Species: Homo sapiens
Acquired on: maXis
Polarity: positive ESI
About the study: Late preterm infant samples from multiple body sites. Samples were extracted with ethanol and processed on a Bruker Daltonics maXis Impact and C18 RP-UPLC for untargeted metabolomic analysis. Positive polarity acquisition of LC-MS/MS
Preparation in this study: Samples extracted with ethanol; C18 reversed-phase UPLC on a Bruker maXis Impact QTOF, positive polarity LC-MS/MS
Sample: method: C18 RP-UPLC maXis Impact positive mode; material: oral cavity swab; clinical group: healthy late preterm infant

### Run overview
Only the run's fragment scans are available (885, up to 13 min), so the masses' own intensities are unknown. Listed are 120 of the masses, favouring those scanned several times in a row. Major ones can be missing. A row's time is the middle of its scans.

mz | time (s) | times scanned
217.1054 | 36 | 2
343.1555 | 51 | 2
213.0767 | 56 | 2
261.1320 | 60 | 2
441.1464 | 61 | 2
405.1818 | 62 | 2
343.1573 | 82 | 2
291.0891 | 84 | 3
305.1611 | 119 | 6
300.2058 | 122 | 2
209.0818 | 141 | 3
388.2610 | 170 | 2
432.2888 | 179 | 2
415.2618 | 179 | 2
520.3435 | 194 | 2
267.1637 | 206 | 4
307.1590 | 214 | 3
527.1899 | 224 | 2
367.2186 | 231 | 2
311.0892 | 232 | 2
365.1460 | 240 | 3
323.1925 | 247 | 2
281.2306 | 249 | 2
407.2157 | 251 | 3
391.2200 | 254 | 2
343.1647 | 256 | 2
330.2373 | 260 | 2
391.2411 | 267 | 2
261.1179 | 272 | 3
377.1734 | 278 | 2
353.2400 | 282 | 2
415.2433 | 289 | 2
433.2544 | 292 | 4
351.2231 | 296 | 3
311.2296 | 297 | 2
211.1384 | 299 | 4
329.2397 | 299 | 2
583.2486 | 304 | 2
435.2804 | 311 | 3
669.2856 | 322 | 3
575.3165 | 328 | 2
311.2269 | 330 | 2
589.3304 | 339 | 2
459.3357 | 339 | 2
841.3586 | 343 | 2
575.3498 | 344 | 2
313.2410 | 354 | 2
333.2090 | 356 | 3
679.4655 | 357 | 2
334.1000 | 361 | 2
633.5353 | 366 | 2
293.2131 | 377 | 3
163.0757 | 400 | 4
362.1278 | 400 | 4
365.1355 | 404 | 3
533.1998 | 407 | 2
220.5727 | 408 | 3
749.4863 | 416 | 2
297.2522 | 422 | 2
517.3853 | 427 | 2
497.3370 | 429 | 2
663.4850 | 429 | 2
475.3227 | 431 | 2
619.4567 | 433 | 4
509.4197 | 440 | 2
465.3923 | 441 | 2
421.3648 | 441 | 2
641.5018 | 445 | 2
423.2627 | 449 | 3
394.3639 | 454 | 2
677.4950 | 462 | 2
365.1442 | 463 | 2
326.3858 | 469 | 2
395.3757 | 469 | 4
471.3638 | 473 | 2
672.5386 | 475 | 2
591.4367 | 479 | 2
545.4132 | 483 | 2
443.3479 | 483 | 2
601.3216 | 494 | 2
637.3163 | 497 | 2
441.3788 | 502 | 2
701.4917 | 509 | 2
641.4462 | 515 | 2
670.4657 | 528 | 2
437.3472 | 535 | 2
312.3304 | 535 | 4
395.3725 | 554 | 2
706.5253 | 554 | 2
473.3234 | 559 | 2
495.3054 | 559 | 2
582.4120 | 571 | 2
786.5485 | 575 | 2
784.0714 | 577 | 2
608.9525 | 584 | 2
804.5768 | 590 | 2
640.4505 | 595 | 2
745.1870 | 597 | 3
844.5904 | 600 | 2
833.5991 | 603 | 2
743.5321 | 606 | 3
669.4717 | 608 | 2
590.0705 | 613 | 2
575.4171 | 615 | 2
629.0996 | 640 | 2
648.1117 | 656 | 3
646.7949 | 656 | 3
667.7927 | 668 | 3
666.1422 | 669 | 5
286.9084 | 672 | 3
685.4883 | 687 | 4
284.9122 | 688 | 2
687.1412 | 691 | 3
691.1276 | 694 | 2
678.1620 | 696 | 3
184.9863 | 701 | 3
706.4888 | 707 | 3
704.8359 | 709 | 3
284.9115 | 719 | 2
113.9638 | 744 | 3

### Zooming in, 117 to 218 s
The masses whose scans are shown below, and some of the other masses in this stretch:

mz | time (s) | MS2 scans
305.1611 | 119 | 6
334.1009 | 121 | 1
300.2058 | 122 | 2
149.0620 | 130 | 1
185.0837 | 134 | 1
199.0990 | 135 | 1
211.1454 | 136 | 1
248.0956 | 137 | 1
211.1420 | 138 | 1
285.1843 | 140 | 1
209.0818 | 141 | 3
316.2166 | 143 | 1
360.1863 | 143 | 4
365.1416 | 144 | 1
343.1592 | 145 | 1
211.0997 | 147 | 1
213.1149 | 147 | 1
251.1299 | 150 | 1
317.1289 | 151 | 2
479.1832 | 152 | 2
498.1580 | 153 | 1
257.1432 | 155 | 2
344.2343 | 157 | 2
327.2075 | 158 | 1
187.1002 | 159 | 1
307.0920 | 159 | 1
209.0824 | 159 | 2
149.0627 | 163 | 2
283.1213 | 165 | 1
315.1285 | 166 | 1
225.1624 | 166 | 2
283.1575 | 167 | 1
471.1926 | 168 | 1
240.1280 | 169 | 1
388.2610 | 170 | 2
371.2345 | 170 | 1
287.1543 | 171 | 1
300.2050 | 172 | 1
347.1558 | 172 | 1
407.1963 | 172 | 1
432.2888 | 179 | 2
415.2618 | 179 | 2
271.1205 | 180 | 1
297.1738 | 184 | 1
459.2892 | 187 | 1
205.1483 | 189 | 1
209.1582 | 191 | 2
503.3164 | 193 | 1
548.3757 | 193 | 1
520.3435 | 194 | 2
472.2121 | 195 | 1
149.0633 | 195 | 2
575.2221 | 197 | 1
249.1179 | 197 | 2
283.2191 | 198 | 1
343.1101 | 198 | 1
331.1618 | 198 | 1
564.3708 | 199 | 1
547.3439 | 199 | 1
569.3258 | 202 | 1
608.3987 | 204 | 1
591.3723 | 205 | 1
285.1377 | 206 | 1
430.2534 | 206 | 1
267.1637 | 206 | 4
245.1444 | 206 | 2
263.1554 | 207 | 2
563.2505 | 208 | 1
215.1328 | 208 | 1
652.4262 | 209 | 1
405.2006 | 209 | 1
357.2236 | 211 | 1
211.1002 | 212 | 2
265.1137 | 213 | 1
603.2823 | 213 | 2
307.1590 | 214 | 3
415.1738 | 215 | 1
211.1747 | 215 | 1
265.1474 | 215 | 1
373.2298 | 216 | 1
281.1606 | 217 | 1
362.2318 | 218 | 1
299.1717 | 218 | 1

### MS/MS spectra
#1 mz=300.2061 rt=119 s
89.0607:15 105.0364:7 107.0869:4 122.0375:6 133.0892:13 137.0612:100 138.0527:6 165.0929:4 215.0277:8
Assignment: Likely Hexaethylene glycol, OCCOCCOCCOCCOCCOCCO (C12H26O7, [M+NH4]+). (p = 0.85). Likely class: Organooxygen compounds.
Structure candidates for C12H26O7 [M+NH4]+, most likely first: Hexaethylene glycol, OCCOCCOCCOCCOCCOCCO 85% | not listed 15%

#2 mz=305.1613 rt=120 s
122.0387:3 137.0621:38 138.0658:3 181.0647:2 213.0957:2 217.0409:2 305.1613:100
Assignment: Comes out with scan 1, and together they fit one molecule, C12H26O7, as [M+NH4]+ there and [M+Na]+ here. That would make the ion C12H26NaO7+.

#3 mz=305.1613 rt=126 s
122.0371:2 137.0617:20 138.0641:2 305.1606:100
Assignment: Comes out with scan 1, and together they fit one molecule, C12H26O7, as [M+NH4]+ there and [M+Na]+ here. Likely Hexaethylene glycol, OCCOCCOCCOCCOCCOCCO (C12H26O7, [M+Na]+). This ion alone may not settle the call. (p = 0.76)

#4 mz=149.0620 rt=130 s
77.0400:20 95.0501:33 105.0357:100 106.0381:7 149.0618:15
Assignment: Candidate ion formulas, none certain: C6H13O2S+, score 0.23.

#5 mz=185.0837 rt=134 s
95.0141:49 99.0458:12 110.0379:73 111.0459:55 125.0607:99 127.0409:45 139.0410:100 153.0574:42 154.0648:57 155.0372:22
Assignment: Precursor loses CH4O to 153.0574, C2H6O to 139.0410. Small ions: 111.0459 C6H7O2+, 99.0458 C5H7O2+.

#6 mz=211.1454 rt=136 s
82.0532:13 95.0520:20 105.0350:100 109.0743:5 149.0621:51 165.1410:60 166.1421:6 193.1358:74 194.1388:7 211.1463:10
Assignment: Precursor loses H2O to 193.1358, CH2O2 to 165.1410. The ion is C11H19N2O2+. This scan alone may not settle the call. (p = 0.97).
Structure candidates for C11H15NO2 [M+NH4]+, most likely first: 2-(Dimethylamino)ethyl benzoate, CN(C)CCOC(=O)c1ccccc1 7% | N,N-dimethyl-2-phenyl-1,3-dioxolan-2-amine, CN(C)C1(c2ccccc2)OCCO1 3% | not listed 90%

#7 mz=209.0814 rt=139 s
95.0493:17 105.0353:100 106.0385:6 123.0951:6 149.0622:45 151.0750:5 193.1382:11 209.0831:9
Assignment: C11H13O4+; most likely C11H12O4 as [M+H]+. No structure assigned. (p = 0.89)

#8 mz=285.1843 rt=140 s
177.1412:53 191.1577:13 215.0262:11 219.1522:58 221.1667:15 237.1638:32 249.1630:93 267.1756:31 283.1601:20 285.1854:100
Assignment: Precursor loses H2O to 267.1756, 2 H2O to 249.1630, CH2O2 + H2O to 221.1667.

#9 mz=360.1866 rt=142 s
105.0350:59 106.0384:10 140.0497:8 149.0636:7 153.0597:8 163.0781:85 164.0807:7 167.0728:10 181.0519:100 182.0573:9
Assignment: Unknown.

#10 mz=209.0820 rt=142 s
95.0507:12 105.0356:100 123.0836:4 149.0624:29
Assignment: Precursor loses C2H4O2 to 149.0624. C11H13O4+; most likely C11H12O4 as [M+H]+. No structure assigned. (p = 0.90)

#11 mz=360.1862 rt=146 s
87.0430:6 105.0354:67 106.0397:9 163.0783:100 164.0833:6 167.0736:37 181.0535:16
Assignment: The ion is C20H26NO5+. (p = 0.92) Likely class: Benzene and substituted derivatives.

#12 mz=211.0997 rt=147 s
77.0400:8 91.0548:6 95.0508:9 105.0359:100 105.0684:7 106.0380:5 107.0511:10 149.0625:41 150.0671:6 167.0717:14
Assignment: Candidate ion formulas, none certain: C8H19O4S+, score 0.33.

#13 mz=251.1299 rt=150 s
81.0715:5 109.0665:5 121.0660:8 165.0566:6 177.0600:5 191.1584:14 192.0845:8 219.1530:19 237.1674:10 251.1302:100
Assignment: Tentative composition C14H19O4+. May be an in-source fragment.

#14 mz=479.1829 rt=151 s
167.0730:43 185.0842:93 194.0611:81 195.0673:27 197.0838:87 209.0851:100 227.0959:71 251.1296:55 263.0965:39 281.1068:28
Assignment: No annotation.

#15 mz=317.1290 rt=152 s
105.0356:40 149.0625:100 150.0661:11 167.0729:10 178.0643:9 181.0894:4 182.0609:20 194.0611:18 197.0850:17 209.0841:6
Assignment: Tentative composition C18H19O5+. What was isolated is the M+2 isotope of that ion.

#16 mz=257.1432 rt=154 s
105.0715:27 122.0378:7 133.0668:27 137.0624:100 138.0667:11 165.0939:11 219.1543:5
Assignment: Candidate ion formulas, none certain: C11H21N4OS+, score 0.19.

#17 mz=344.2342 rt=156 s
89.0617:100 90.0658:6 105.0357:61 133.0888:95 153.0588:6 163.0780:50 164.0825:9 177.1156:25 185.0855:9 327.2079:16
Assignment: Precursor loses NH3 to 327.2079. Small ions: 89.0617 C4H9O2+. Commonly read as 89.0617 (polyethylene glycol unit), though other structures fit.

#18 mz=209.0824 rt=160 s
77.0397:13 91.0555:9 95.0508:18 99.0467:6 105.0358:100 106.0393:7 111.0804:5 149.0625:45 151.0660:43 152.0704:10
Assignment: Precursor loses C2H4O2 to 149.0625, C5H8O4 to 77.0397. Tentative composition C11H13O4+. This ion alone may not settle the call. Much of the strong signal is not assigned to this ion.

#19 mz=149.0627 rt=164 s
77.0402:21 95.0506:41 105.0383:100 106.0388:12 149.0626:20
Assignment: Candidate ion formulas, none certain: C6H13O2S+, score 0.58.

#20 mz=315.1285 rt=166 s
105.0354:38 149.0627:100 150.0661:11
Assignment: Candidate ion formulas, none certain: C16H19N4OS+, score 0.49.

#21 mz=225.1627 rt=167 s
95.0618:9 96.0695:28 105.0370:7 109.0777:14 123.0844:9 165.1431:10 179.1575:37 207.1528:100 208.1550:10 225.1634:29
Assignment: Precursor loses H2O to 207.1528, CH2O2 to 179.1575, C2H4O2 to 165.1431. The ion is C12H21N2O2+. This scan alone may not settle the call.

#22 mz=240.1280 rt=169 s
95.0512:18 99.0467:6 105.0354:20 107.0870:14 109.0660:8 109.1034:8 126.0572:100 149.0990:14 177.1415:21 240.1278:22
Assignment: Small ions: 107.0870 C8H11+.

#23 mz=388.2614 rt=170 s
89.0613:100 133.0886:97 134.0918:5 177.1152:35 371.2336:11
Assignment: Precursor loses NH3 to 371.2336. Small ions: 89.0613 C4H9O2+. Commonly read as 89.0613 (polyethylene glycol unit), though other structures fit.

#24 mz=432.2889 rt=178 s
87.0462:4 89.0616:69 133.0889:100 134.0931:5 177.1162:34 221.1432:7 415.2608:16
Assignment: Precursor loses NH3 to 415.2608. Tentative composition C24H38N3O4+. This scan alone may not settle the call. (p = 0.65)

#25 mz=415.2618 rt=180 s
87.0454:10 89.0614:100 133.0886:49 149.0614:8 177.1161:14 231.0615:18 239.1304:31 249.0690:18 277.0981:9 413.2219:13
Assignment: Tentative composition C24H35N2O4+. This ion alone may not settle the call. (p = 0.51)

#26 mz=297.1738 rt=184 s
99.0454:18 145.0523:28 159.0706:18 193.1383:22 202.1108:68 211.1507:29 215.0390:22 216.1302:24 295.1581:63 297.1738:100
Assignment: No confident match or formula.

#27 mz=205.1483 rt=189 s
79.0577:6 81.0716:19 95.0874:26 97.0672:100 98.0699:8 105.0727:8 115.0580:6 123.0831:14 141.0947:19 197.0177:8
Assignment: Unassigned.

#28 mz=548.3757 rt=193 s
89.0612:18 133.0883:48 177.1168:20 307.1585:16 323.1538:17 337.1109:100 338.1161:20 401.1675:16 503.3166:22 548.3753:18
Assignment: Precursor loses C2H7N to 503.3166. Small ions: 89.0612 C4H9O2+. Commonly read as 89.0612 (polyethylene glycol unit), though other structures fit.

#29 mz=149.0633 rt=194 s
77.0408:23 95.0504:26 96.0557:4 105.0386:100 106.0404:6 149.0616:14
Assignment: Candidate ion formulas, none certain: C6H13O2S+, score 0.55.

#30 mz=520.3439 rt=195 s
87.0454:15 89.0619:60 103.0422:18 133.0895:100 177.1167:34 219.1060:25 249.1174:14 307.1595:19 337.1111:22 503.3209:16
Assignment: Precursor loses NH3 to 503.3209. Small ions: 87.0454 C4H7O2+.

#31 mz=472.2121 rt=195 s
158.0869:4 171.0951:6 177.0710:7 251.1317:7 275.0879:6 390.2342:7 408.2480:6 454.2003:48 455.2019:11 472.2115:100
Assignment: Precursor loses H2O to 454.2003. Candidate ion formulas, none certain: C21H34N3O7S+, score 0.19.

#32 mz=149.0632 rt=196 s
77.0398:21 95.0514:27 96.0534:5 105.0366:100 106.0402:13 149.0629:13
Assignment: Candidate ion formulas, none certain: C6H13O2S+, score 0.37.

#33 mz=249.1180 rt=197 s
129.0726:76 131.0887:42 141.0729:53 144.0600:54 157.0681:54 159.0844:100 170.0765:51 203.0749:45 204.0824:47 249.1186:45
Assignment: Precursor loses C2H6O to 203.0749. Candidate ion formulas, none certain: C11H21O4S+, score 0.44; C12H17N4S+, score 0.08.

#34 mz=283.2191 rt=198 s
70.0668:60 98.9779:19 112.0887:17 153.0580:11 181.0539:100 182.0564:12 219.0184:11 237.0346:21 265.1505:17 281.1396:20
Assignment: Small ions: 70.0668 C4H8N+. Commonly read as 70.0668 (proline immonium), though other structures fit.

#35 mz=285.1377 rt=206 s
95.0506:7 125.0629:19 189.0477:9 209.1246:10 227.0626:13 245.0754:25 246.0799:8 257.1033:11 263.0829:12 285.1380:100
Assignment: Not annotated.

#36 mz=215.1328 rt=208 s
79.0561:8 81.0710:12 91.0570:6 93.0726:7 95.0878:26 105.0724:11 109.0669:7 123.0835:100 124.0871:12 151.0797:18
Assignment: Small ions: 81.0710 C6H9+, 79.0561 C6H7+.

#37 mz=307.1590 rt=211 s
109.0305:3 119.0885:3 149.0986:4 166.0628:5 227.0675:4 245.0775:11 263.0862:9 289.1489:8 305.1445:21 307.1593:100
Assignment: Precursor loses H2O to 289.1489.

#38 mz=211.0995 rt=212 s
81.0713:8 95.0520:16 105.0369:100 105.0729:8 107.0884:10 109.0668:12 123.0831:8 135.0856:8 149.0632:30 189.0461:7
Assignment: The ion is C11H15O4+. This scan alone may not settle the call. Much of the strong signal is not assigned to this ion.

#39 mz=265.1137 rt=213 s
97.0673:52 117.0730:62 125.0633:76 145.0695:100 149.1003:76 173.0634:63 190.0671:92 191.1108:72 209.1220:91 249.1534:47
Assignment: No confident match or formula.

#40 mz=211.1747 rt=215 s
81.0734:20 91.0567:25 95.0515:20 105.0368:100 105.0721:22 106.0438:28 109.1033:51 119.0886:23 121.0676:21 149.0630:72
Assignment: Unassigned.

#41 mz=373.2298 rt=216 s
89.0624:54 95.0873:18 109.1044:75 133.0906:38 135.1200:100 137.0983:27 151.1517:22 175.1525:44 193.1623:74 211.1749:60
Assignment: Precursor loses C6H10O5 to 211.1749. Small ions: 95.0873 C7H11+.

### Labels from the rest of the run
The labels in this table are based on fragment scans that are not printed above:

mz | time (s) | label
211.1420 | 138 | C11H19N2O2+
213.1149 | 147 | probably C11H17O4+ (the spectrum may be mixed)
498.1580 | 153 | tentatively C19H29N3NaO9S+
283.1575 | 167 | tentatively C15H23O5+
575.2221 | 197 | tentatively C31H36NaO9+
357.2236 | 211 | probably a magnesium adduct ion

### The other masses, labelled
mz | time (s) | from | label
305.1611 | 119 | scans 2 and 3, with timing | probably [M+Na]+ of the molecule that gives 300.2058 (likely Hexaethylene glycol), usually a lab contaminant
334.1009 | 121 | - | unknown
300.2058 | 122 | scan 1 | likely Hexaethylene glycol, C12H26O7 [M+NH4]+, usually a lab contaminant
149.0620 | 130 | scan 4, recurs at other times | unknown (perhaps background, or a peak's tail)
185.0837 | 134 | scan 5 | unknown
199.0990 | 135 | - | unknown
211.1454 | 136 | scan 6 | probably C11H19N2O2+
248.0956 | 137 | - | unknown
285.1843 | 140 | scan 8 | unknown
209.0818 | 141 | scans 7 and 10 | probably C11H12O4 [M+H]+
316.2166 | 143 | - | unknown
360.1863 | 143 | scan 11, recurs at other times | C20H26NO5+ (perhaps background, or a peak's tail)
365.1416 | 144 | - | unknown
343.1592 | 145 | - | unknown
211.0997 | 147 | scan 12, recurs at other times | unknown (perhaps background, or a peak's tail)
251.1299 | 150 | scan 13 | tentatively C14H19O4+
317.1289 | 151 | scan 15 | perhaps an isotope peak of C18H19O5+
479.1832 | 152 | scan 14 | unknown
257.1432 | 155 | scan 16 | unknown
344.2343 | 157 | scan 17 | unknown
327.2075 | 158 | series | probably an ethoxylated polymer, one of a series with steps of C2H4O
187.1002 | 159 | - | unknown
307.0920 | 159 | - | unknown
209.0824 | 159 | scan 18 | tentatively C11H13O4+ (the spectrum may be mixed)
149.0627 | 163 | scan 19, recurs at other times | unknown (perhaps background, or a peak's tail)
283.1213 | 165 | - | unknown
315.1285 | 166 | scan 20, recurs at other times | unknown (perhaps background, or a peak's tail)
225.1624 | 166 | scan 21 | probably C12H21N2O2+
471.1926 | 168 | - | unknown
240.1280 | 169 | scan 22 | unknown
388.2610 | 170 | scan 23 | unknown
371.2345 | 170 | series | probably an ethoxylated polymer, one of a series with steps of C2H4O
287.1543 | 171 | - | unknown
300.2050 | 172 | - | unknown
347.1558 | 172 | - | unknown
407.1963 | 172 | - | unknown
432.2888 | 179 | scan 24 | tentatively C24H38N3O4+
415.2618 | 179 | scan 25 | tentatively C24H35N2O4+
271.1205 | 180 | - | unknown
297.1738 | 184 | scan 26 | unknown
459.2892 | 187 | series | probably an ethoxylated polymer, one of a series with steps of C2H4O
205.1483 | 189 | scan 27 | unknown
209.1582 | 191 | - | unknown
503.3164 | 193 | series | probably an ethoxylated polymer, one of a series with steps of C2H4O
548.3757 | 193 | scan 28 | unknown
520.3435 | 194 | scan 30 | unknown
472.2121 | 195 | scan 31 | unknown
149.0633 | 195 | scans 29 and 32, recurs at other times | unknown (perhaps background, or a peak's tail)
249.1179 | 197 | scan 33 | unknown
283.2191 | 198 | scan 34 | unknown
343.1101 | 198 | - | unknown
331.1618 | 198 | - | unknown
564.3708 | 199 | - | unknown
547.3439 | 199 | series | probably an ethoxylated polymer, one of a series with steps of C2H4O
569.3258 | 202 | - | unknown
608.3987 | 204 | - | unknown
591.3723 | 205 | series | probably an ethoxylated polymer, one of a series with steps of C2H4O
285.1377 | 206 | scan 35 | unknown
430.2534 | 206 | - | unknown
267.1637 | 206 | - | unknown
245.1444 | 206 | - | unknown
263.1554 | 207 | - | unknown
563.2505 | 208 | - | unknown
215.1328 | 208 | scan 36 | unknown
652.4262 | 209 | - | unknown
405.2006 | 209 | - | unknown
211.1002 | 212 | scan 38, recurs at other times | probably C11H15O4+ (the spectrum may be mixed) (perhaps background, or a peak's tail)
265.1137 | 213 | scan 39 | unknown
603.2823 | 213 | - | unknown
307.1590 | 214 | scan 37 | unknown
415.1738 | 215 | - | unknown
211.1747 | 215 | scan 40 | unknown
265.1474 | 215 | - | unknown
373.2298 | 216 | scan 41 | unknown
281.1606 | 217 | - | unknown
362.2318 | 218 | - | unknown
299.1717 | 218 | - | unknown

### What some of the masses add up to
- At 122 s, 2 masses probably come from one molecule, likely Hexaethylene glycol (C12H26O7), usually a lab contaminant: 300.2058 [M+NH4]+ and 305.1611 [M+Na]+.